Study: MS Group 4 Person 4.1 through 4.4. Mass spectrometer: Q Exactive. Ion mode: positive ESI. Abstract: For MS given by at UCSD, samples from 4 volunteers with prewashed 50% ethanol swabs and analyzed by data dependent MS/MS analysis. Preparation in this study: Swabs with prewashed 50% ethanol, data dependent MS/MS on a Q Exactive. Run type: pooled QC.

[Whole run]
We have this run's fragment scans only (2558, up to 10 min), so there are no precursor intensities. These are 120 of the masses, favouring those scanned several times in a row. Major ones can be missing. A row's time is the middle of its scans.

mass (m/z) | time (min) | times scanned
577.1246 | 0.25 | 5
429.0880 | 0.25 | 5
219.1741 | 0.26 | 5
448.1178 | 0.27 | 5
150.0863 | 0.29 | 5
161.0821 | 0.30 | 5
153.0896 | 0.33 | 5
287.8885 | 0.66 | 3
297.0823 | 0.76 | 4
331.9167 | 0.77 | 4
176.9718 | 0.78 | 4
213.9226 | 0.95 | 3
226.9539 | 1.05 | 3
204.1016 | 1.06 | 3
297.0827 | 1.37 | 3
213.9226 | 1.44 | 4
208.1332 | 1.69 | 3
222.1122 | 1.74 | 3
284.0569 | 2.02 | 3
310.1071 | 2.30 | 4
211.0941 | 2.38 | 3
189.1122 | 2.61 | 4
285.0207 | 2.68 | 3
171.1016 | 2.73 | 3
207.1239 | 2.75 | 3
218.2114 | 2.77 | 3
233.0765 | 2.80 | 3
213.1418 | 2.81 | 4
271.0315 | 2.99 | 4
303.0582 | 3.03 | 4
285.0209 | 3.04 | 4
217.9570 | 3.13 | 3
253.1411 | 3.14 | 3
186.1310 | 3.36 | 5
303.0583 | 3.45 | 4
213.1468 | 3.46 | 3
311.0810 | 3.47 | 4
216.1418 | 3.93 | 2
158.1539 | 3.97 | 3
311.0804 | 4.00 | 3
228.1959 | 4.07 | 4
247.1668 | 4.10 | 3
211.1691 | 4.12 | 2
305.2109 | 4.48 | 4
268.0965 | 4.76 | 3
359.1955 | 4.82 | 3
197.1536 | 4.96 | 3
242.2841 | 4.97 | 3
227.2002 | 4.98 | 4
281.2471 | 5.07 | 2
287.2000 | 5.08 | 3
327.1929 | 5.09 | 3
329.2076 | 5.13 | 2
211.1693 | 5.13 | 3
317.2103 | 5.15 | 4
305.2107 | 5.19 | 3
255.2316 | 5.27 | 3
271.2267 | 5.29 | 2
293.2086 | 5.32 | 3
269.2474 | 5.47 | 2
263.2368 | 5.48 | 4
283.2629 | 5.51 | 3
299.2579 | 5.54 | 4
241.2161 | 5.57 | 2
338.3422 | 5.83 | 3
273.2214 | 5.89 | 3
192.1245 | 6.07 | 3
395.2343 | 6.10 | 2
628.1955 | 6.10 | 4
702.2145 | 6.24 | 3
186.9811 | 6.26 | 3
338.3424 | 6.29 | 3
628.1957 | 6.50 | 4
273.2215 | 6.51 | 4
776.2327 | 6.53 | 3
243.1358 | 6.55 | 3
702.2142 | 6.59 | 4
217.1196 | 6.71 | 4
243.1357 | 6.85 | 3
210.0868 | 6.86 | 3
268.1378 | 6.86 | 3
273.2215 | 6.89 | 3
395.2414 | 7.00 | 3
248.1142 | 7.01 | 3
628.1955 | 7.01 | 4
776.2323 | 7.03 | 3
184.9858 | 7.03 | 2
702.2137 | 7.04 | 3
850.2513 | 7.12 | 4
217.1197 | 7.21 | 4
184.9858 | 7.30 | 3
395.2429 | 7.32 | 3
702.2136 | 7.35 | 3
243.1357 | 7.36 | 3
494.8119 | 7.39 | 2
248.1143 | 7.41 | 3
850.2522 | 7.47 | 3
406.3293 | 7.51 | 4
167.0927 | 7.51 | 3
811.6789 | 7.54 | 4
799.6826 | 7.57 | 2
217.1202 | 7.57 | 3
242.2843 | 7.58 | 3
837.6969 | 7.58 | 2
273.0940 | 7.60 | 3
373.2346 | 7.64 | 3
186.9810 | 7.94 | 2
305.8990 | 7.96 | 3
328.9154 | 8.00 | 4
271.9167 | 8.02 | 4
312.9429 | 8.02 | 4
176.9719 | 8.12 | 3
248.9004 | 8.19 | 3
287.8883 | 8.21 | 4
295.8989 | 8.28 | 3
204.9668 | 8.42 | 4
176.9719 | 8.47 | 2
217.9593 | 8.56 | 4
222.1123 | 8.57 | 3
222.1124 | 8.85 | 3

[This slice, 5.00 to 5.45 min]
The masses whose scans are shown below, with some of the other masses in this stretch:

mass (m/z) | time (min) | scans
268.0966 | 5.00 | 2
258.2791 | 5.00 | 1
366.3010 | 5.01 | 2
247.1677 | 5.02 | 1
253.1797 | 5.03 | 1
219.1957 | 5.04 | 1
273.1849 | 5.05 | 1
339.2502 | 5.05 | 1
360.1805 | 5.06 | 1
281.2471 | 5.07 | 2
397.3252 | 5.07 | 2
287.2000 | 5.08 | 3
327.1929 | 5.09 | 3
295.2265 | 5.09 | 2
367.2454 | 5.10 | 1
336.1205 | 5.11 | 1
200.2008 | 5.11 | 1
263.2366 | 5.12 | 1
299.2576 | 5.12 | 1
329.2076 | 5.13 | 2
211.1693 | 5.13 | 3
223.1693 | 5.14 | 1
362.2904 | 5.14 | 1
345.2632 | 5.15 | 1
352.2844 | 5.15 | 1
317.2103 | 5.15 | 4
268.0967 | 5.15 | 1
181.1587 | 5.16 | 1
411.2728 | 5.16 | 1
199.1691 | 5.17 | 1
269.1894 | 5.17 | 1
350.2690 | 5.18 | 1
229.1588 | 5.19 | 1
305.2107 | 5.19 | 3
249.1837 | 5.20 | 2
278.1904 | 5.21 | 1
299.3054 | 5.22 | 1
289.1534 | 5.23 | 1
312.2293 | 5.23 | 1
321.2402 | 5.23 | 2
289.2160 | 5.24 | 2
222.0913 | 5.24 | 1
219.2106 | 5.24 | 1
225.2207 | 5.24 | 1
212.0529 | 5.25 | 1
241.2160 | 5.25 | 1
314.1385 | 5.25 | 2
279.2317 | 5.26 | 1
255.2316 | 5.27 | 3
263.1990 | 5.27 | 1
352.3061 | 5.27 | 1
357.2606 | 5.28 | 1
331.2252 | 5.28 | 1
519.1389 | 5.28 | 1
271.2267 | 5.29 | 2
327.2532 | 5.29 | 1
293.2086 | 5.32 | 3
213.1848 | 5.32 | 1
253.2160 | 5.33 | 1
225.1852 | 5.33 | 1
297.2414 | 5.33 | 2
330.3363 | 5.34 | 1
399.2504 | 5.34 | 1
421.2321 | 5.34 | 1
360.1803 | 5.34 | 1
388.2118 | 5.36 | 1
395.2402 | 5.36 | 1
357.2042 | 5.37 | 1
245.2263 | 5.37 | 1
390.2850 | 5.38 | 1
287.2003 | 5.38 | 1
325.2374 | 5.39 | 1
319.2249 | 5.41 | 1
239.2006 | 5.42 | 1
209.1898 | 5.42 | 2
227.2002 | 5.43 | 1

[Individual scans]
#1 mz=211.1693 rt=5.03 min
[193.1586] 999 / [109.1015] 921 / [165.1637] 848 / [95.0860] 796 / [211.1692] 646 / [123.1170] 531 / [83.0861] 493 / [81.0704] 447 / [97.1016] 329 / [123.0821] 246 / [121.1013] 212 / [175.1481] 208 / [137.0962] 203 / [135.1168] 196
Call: The ion is C13H23O2+. Estimated probability 1.00.
Peak assignments: 81.0704 C6H9+; 83.0861 C6H11+; 95.0860 C7H11+; 97.1016 C7H13+; 109.1015 C8H13+; 121.1013 C9H13+; 123.1170 C9H15+; 135.1168 C10H15+; 137.0962 C9H13O+; 165.1637 C12H21+; 175.1481 C13H19+; 193.1586 C13H21O+; 211.1692 C13H23O2+ (precursor)

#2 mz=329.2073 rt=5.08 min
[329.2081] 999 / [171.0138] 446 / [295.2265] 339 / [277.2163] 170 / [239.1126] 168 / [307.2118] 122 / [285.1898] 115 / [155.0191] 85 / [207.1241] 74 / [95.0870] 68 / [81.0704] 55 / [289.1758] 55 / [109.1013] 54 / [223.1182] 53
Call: Small ions: 109.1013 C8H13+, 81.0704 C6H9+.

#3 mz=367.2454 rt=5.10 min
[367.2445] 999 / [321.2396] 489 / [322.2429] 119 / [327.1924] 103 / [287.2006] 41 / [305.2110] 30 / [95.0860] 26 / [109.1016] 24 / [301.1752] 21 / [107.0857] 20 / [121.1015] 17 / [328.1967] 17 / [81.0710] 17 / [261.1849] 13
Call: [M+Na]+ of C19H36O5; probably bempedoic acid, CC(C)(CCCCCC(O)CCCCCC(C)(C)C(=O)O)C(=O)O or a near isomer. Estimated probability 0.81.
Peak assignments: 95.0860 C7H11+; 107.0857 C8H11+; 109.1016 C8H13+; 321.2396 C18H34NaO3+; 367.2445 C19H36NaO5+ (precursor)

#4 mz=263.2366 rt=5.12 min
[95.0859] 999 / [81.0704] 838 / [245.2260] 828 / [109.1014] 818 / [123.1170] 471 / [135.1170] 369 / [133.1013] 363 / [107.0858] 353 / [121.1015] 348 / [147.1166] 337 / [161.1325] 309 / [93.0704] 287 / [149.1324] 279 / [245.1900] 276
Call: Neutral losses: H2O to 245.2260. Small ions: 161.1325 C12H17+, 149.1324 C11H17+, 147.1166 C11H15+, 135.1170 C10H15+, 133.1013 C10H13+, 123.1170 C9H15+, 121.1015 C9H13+, 109.1014 C8H13+, 107.0858 C8H11+, 95.0859 C7H11+, 93.0704 C7H9+, 81.0704 C6H9+.

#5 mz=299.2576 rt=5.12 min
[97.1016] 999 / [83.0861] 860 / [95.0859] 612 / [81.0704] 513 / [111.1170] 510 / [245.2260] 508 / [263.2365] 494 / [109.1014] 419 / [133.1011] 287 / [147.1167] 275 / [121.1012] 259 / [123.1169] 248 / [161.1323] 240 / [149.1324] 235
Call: Ion C18H35O3+, likely [M+H]+ of C18H34O3; structure open. Estimated probability 0.80.
Structure candidates for C18H34O3 [M+H]+, most likely first: FA 18:1+1O, CCCCCCCCC1OC1CCCCCCCC(=O)O 31%; 10-Oxooctadecanoic acid, CCCCCCCCC(=O)CCCCCCCCC(=O)O 5%; 12-Oxooctadecanoic acid, CCCCCCC(=O)CCCCCCCCCCC(=O)O 4%; not listed 60%
Peak assignments: 81.0704 C6H9+; 83.0861 C6H11+; 95.0859 C7H11+; 97.1016 C7H13+; 109.1014 C8H13+; 111.1170 C8H15+; 121.1012 C9H13+; 123.1169 C9H15+; 133.1011 C10H13+; 147.1167 C11H15+; 149.1324 C11H17+; 161.1323 C12H17+; 245.2260 C18H29+

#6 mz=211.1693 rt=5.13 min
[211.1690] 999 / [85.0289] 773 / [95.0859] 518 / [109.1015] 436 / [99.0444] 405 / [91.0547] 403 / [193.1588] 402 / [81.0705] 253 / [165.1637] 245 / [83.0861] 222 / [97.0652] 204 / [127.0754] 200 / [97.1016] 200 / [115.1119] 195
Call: Ion C13H23O2+, likely [M+H]+ of C13H22O2; structure open. Estimated probability 0.76.
Peak assignments: 81.0705 C6H9+; 83.0861 C6H11+; 85.0289 C4H5O2+; 91.0547 C7H7+; 95.0859 C7H11+; 97.0652 C6H9O+; 97.1016 C7H13+; 99.0444 C5H7O2+; 109.1015 C8H13+; 115.1119 C7H15O+; 127.0754 C7H11O2+; 165.1637 C12H21+; 193.1588 C13H21O+; 211.1690 C13H23O2+ (precursor)

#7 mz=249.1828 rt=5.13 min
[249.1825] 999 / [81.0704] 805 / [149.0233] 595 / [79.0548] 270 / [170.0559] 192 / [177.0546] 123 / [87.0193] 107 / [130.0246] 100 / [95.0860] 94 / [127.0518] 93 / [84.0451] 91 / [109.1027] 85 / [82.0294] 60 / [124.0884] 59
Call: The ion is C14H26NaO2+. This ion alone may not settle the call.

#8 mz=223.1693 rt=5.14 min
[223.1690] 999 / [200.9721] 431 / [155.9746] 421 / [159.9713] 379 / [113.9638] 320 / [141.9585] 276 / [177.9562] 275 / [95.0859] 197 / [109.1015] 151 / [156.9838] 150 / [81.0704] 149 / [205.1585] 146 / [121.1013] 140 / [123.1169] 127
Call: Best ion formula, uncertain: C14H23O2+. Some main peaks are unassigned, so the spectrum may be mixed.

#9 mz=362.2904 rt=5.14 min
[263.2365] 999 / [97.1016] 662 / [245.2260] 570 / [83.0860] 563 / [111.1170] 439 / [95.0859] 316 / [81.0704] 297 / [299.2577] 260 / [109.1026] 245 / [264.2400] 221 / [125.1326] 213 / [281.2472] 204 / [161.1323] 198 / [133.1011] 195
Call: Elutes with scan 3, and together they fit one molecule, C19H36O5, as [M+Na]+ there and [M+NH4]+ here. So this ion is probably C19H40NO5+.
Peak assignments: 81.0704 C6H9+; 83.0860 C6H11+; 95.0859 C7H11+; 97.1016 C7H13+; 111.1170 C8H15+; 125.1326 C9H17+; 133.1011 C10H13+; 161.1323 C12H17+; 245.2260 C18H29+; 281.2472 C18H33O2+; 299.2577 C18H35O3+

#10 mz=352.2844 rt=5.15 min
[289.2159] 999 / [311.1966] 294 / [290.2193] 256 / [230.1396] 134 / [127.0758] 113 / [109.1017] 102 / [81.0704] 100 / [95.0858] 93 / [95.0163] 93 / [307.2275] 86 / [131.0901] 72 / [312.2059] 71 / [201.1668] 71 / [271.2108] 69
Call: Best ion formula, uncertain: C21H38NO3+. This spectrum alone may not be enough to confirm it. Estimated probability 0.54.
Peak assignments: 81.0704 C6H9+; 95.0858 C7H11+; 109.1017 C8H13+; 127.0758 C7H11O2+; 289.2159 C19H29O2+; 307.2275 C19H31O3+

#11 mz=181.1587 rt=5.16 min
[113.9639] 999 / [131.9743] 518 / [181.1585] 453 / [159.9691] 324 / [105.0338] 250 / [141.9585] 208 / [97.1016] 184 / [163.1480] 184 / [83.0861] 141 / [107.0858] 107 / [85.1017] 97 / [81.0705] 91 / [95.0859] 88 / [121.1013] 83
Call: The ion is C12H21O+. Some main peaks are unassigned, so the spectrum may be mixed.

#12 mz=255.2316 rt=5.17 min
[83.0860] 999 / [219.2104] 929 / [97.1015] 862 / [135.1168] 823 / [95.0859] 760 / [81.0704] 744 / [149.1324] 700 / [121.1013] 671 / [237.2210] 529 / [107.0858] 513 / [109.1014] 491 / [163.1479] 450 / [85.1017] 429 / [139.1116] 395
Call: The ion is C16H31O2+. Estimated probability 1.00.
Peak assignments: 81.0704 C6H9+; 83.0860 C6H11+; 85.1017 C6H13+; 95.0859 C7H11+; 97.1015 C7H13+; 107.0858 C8H11+; 109.1014 C8H13+; 121.1013 C9H13+; 135.1168 C10H15+; 139.1116 C9H15O+; 219.2104 C16H27+; 237.2210 C16H29O+

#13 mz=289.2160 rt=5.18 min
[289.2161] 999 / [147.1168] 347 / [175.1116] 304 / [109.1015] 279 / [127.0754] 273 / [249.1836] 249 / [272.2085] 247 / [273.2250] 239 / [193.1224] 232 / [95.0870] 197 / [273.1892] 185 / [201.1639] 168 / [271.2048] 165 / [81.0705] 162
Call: The ion is C19H29O2+. Estimated probability 1.00.
Peak assignments: 81.0705 C6H9+; 109.1015 C8H13+; 127.0754 C7H11O2+; 147.1168 C11H15+; 175.1116 C12H15O+; 193.1224 C12H17O2+; 201.1639 C15H21+; 289.2161 C19H29O2+ (precursor)

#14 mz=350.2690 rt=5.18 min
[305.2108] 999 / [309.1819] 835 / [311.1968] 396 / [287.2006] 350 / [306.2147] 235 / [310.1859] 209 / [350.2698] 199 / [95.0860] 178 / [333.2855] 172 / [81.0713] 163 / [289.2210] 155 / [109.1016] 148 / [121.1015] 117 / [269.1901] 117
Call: Best ion formula, uncertain: C21H36NO3+. Some main peaks are unassigned, so the spectrum may be mixed.

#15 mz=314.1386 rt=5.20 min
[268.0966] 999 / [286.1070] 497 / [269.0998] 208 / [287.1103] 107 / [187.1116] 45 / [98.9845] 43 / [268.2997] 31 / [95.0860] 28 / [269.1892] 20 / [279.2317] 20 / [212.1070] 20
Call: Best structure, with high confidence: Coumarin 314, CCOC(=O)c1cc2cc3c4c(c2oc1=O)CCCN4CCC3 (C18H19NO4, [M+H]+). Estimated probability 0.93. Likely class: Coumarins and derivatives.
Structure candidates for C18H19NO4 [M+H]+, most likely first: Coumarin 314, CCOC(=O)c1cc2cc3c4c(c2oc1=O)CCCN4CCC3 93%; not listed 7%
Peak assignments: 187.1116 C13H15O+; 268.0966 C16H14NO3+; 286.1070 C16H16NO4+

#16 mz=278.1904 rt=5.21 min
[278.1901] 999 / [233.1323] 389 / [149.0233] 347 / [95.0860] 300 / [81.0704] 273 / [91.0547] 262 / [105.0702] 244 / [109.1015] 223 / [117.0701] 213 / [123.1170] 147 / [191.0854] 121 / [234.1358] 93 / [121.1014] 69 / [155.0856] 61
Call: The ion is C20H24N+. Estimated probability 1.00. Likely class: Dibenzocycloheptenes.
Peak assignments: 81.0704 C6H9+; 91.0547 C7H7+; 95.0860 C7H11+; 105.0702 C8H9+; 109.1015 C8H13+; 117.0701 C9H9+; 121.1014 C9H13+; 123.1170 C9H15+; 155.0856 C12H11+; 191.0854 C15H11+; 233.1323 C18H17+; 278.1901 C20H24N+ (precursor)

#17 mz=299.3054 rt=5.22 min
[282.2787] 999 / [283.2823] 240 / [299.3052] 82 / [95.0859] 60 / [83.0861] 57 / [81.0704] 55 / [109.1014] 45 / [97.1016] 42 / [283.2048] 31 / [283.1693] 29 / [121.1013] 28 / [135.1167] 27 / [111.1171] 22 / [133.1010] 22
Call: Ion C18H39N2O+, likely [M+H]+ of C18H38N2O; structure open. Estimated probability 0.72. Likely class: Fatty Acyls.
Peak assignments: 81.0704 C6H9+; 83.0861 C6H11+; 95.0859 C7H11+; 97.1016 C7H13+; 109.1014 C8H13+; 282.2787 C18H36NO+; 299.3052 C18H39N2O+ (precursor)

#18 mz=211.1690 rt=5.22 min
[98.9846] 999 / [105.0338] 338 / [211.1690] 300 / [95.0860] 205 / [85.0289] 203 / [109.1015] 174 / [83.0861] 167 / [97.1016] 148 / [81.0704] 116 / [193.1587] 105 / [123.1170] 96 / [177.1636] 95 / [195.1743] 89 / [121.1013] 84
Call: Ion C13H23O2+, likely [M+H]+ of C13H22O2; structure open.

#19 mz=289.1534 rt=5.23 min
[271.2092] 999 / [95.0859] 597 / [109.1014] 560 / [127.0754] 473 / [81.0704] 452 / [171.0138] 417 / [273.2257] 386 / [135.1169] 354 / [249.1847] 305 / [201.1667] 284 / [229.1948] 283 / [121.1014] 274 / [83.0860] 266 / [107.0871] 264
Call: Best ion formula, uncertain: C12H27NaO4P+. This spectrum alone may not be enough to confirm it.

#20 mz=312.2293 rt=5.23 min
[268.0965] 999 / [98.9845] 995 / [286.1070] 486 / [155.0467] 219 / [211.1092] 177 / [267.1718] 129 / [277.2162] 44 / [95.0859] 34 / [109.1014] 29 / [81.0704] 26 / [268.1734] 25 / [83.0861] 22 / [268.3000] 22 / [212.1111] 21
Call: Ion C14H35NO4P+, likely [M+NH4]+ of C14H31O4P; structure open. Estimated probability 0.70. Likely class: Organic phosphoric acids and derivatives.
Peak assignments: 98.9845 H4O4P+; 155.0467 C4H12O4P+; 211.1092 C8H20O4P+; 267.1718 C12H28O4P+

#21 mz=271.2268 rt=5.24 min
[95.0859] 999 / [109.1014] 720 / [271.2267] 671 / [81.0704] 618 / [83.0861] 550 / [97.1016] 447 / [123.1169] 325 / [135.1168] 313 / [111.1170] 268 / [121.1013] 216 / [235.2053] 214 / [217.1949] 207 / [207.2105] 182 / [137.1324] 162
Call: The ion is C16H31O3+. Estimated probability 0.99.
Peak assignments: 81.0704 C6H9+; 83.0861 C6H11+; 95.0859 C7H11+; 97.1016 C7H13+; 109.1014 C8H13+; 111.1170 C8H15+; 121.1013 C9H13+; 123.1169 C9H15+; 135.1168 C10H15+; 137.1324 C10H17+; 207.2105 C15H27+; 217.1949 C16H25+; 235.2053 C16H27O+; 271.2267 C16H31O3+ (precursor)

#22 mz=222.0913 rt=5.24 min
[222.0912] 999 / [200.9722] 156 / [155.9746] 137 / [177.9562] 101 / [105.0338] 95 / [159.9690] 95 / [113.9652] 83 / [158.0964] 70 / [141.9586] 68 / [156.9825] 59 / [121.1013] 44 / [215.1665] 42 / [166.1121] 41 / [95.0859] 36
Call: Probably not a sample metabolite as such: iron adduct ion, FeC8H22O3+. Estimated probability 0.62.

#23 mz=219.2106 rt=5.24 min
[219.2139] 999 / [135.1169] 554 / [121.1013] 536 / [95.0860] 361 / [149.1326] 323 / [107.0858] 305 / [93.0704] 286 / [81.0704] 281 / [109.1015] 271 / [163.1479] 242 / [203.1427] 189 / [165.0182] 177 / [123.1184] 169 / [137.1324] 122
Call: Neutral losses: C4H8 to 163.1479. Formula candidates: C16H27+ 0.80. If C16H27+: assigned ions: 163.1479 C12H19+, 149.1326 C11H17+, 137.1324 C10H17+, 135.1169 C10H15+, 121.1013 C9H13+, 109.1015 C8H13+, 107.0858 C8H11+, 95.0860 C7H11+, 93.0704 C7H9+, 81.0704 C6H9+.

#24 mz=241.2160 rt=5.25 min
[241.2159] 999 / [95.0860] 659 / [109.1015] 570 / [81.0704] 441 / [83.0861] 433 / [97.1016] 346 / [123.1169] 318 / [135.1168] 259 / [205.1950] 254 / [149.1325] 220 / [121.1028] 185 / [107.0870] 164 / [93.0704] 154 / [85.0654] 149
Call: Ion C15H29O2+, likely [M+H]+ of C15H28O2; structure open. Estimated probability 0.87.
Peak assignments: 81.0704 C6H9+; 83.0861 C6H11+; 85.0654 C5H9O+; 93.0704 C7H9+; 95.0860 C7H11+; 97.1016 C7H13+; 109.1015 C8H13+; 123.1169 C9H15+; 205.1950 C15H25+; 241.2159 C15H29O2+ (precursor)

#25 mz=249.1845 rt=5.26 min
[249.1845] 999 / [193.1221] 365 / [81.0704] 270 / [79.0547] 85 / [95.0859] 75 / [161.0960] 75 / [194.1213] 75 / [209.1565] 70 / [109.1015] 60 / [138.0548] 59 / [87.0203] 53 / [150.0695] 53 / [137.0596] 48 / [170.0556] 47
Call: The ion is C16H25O2+. Estimated probability 0.98.
Structure candidates for C16H24O2 [M+H]+, most likely first: C=C(C(=O)OC)C1CCC2(C)CCCC(C)=C2C1 15%; COC(=O)C1=CCC(C)(CCC=C(C)C)C=CC1 6%; not listed 79%
Peak assignments: 79.0547 C6H7+; 81.0704 C6H9+; 95.0859 C7H11+; 109.1015 C8H13+; 137.0596 C8H9O2+; 161.0960 C11H13O+; 193.1221 C12H17O2+; 249.1845 C16H25O2+ (precursor)

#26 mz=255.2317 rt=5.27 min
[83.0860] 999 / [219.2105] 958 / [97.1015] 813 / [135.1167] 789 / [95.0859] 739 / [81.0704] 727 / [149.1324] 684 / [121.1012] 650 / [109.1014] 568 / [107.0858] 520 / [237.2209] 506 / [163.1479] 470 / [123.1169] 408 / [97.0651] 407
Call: The ion is C16H31O2+. Estimated probability 1.00. Likely class: Fatty Acyls.
Peak assignments: 81.0704 C6H9+; 83.0860 C6H11+; 95.0859 C7H11+; 97.0651 C6H9O+; 97.1015 C7H13+; 107.0858 C8H11+; 109.1014 C8H13+; 121.1012 C9H13+; 123.1169 C9H15+; 135.1167 C10H15+; 219.2105 C16H27+; 237.2209 C16H29O+

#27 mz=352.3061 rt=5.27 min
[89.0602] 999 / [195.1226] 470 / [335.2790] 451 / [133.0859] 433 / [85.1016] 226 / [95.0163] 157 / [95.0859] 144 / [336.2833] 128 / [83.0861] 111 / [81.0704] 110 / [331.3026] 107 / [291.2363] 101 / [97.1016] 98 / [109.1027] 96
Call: Ion C18H42NO5+, likely [M+NH4]+ of C18H38O5; structure open. Estimated probability 0.93.
Structure candidates for C18H38O5 [M+NH4]+, most likely first: 2-[2-[2-(2-decoxyethoxy)ethoxy]ethoxy]ethanol, CCCCCCCCCCOCCOCCOCCOCCO 43%; 2-[2-[2-[2-(8-methylnonoxy)ethoxy]ethoxy]ethoxy]ethanol, CC(C)CCCCCCCOCCOCCOCCOCCO 6%; not listed 51%
Peak assignments: 81.0704 C6H9+; 83.0861 C6H11+; 85.1016 C6H13+; 95.0859 C7H11+; 97.1016 C7H13+; 195.1226 C8H19O5+; 335.2790 C18H39O5+

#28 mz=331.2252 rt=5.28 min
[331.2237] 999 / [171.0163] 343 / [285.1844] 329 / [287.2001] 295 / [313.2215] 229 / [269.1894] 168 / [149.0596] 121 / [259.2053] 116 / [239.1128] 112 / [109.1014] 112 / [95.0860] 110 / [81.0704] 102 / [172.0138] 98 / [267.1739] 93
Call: Neutral losses: C2H6O to 285.1844. Small ions: 109.1014 C8H13+, 95.0860 C7H11+, 81.0704 C6H9+.

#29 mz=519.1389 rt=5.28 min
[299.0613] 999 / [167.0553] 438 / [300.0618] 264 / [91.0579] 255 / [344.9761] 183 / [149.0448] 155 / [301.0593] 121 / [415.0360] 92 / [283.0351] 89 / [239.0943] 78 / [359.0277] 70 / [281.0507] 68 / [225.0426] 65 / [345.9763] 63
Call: Likely siloxane background ion. Estimated probability 0.95.

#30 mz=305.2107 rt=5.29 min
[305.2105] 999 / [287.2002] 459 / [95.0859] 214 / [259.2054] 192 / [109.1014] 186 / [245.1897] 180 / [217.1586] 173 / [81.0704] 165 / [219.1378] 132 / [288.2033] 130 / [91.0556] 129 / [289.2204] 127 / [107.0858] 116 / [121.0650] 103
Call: The ion is C19H29O3+. Estimated probability 1.00.
Peak assignments: 81.0704 C6H9+; 95.0859 C7H11+; 107.0858 C8H11+; 109.1014 C8H13+; 121.0650 C8H9O+; 217.1586 C15H21O+; 219.1378 C14H19O2+; 245.1897 C17H25O+; 259.2054 C18H27O+; 287.2002 C19H27O2+; 305.2105 C19H29O3+ (precursor)

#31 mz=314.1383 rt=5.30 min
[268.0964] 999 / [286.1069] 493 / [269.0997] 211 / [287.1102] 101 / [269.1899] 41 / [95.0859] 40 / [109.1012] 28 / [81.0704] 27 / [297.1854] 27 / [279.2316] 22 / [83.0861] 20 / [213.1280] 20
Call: The ion is C18H20NO4+.

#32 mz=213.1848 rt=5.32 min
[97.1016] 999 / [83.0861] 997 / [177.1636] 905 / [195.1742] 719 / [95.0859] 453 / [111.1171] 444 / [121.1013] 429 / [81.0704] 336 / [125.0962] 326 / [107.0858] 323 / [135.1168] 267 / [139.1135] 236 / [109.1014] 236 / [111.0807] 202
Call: [M+H]+, C13H24O2, O=C1CCCC(CCCCCCCC)O1, delta-Tridecalactone [level 2].
Peak assignments: 81.0704 C6H9+; 83.0861 C6H11+; 95.0859 C7H11+; 97.1016 C7H13+; 107.0858 C8H11+; 109.1014 C8H13+; 111.1171 C8H15+; 125.0962 C8H13O+; 135.1168 C10H15+; 177.1636 C13H21+; 195.1742 C13H23O+

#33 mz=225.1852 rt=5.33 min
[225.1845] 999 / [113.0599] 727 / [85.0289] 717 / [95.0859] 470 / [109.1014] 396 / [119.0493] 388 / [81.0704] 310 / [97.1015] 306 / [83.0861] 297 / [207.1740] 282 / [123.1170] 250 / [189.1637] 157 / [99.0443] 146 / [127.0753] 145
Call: The ion is C14H25O2+. Estimated probability 0.99.
Peak assignments: 81.0704 C6H9+; 83.0861 C6H11+; 85.0289 C4H5O2+; 95.0859 C7H11+; 97.1015 C7H13+; 99.0443 C5H7O2+; 109.1014 C8H13+; 113.0599 C6H9O2+; 123.1170 C9H15+; 127.0753 C7H11O2+; 189.1637 C14H21+; 207.1740 C14H23O+; 225.1845 C14H25O2+ (precursor)

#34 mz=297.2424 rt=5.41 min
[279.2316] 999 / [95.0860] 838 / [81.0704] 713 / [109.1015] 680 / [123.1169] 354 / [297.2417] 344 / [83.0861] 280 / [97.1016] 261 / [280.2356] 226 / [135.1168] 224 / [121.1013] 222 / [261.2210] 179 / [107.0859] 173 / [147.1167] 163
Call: The ion is C18H33O3+. Estimated probability 1.00.
Peak assignments: 81.0704 C6H9+; 83.0861 C6H11+; 95.0860 C7H11+; 97.1016 C7H13+; 107.0859 C8H11+; 109.1015 C8H13+; 121.1013 C9H13+; 123.1169 C9H15+; 135.1168 C10H15+; 147.1167 C11H15+; 261.2210 C18H29O+; 279.2316 C18H31O2+; 297.2417 C18H33O3+ (precursor)

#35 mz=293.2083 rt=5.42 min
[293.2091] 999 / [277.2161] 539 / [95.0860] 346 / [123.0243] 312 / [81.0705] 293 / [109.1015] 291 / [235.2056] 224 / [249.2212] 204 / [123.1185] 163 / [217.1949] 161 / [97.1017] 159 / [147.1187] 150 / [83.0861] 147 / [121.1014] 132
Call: Small ions: 109.1015 C8H13+, 97.1017 C7H13+, 95.0860 C7H11+, 83.0861 C6H11+, 81.0705 C6H9+.

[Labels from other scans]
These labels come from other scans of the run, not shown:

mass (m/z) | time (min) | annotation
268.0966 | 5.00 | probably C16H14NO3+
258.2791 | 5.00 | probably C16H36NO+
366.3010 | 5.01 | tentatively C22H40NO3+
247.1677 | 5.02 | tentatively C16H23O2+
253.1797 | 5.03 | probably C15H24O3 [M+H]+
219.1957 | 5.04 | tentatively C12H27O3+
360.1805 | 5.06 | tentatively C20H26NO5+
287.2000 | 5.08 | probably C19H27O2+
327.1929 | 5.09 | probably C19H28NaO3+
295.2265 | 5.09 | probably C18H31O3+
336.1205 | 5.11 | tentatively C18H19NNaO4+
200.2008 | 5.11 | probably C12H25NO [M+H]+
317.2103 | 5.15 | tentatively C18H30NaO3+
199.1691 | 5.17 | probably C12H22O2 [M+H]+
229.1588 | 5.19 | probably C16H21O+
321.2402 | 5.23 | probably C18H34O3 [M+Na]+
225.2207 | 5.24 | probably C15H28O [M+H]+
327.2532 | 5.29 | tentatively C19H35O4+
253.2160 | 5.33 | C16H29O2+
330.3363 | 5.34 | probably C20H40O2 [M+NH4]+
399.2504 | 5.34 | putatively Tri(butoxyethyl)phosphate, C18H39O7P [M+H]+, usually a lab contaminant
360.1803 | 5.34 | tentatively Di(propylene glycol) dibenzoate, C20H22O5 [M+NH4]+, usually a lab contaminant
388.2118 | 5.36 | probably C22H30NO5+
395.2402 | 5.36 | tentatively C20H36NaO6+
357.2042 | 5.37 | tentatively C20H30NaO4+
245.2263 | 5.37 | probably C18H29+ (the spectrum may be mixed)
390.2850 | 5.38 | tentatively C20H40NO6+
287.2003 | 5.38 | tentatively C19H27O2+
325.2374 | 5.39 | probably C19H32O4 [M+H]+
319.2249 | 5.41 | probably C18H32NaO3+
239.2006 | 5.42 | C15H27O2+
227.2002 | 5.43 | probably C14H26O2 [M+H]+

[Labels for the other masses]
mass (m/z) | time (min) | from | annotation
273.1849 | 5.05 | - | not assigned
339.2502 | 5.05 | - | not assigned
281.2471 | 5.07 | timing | probably [M+H-H2O]+ of the molecule that gives 299.2576 (C18H34O3)
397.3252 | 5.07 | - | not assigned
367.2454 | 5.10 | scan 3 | likely bempedoic acid or an isomer, C19H36O5 [M+Na]+
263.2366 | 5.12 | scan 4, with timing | probably [M+H-2H2O]+ of the molecule that gives 299.2576 (C18H34O3)
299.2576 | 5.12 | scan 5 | probably C18H34O3 [M+H]+
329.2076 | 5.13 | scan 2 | not assigned
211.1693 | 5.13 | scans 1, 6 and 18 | probably C13H22O2 [M+H]+
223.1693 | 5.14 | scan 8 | tentatively C14H23O2+ (the spectrum may be mixed)
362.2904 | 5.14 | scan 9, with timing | probably [M+NH4]+ of the molecule that gives 367.2454 (likely bempedoic acid or an isomer)
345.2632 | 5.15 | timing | probably [M+H]+ of the molecule that gives 367.2454 (likely bempedoic acid or an isomer)
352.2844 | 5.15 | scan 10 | tentatively C21H38NO3+
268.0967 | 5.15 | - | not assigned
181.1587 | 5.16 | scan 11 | probably C12H21O+ (the spectrum may be mixed)
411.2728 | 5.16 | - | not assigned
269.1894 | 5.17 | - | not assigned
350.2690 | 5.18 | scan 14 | tentatively C21H36NO3+ (the spectrum may be mixed)
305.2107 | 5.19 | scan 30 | C19H29O3+
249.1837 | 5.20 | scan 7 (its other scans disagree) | probably C14H26NaO2+
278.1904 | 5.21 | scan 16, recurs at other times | C20H24N+ (perhaps background, or a peak's tail)
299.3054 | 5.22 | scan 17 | probably C18H38N2O [M+H]+
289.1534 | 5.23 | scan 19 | tentatively C12H27NaO4P+
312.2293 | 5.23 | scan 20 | probably C14H31O4P [M+NH4]+
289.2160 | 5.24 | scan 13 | C19H29O2+
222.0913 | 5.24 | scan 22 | probably an iron adduct ion
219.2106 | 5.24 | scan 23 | not assigned
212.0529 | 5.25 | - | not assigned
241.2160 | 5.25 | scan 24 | probably C15H28O2 [M+H]+
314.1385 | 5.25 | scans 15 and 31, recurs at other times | Coumarin 314, C18H19NO4 [M+H]+, usually a lab contaminant (perhaps background, or a peak's tail)
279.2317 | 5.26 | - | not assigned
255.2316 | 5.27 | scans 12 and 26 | C16H31O2+
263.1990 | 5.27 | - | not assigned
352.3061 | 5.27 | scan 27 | probably C18H38O5 [M+NH4]+
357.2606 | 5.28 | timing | probably [M+Na]+ of the molecule that gives 352.3061 (C18H38O5)
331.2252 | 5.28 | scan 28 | not assigned
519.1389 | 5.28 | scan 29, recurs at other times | probably a siloxane background ion (perhaps background, or a peak's tail)
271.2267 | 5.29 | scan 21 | C16H31O3+
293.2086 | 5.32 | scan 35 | not assigned
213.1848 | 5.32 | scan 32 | putatively delta-Tridecalactone, C13H24O2 [M+H]+
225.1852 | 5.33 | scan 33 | C14H25O2+
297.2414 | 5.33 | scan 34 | C18H33O3+
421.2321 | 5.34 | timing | probably [M+Na]+ of the molecule that gives 399.2504 (putatively Tri(butoxyethyl)phosphate), usually a lab contaminant
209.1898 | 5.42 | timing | probably [M+H-H2O]+ of the molecule that gives 227.2002 (C14H26O2)

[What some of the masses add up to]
- At 5.10 min, 3 masses probably come from one molecule, likely bempedoic acid or an isomer (C19H36O5): 367.2454 [M+Na]+, 345.2632 [M+H]+ and 362.2904 [M+NH4]+.
- At 5.12 min, 3 masses probably come from one molecule, C18H34O3: 299.2576 [M+H]+, 281.2471 [M+H-H2O]+ and 263.2366 [M+H-2H2O]+.
- At 5.27 min, 2 masses probably come from one molecule, C18H38O5: 352.3061 [M+NH4]+ and 357.2606 [M+Na]+.
- At 5.34 min, 2 masses probably come from one molecule, putatively Tri(butoxyethyl)phosphate (C18H39O7P), usually a lab contaminant: 399.2504 [M+H]+ and 421.2321 [M+Na]+.
- At 5.43 min, 2 masses probably come from one molecule, C14H26O2: 227.2002 [M+H]+ and 209.1898 [M+H-H2O]+.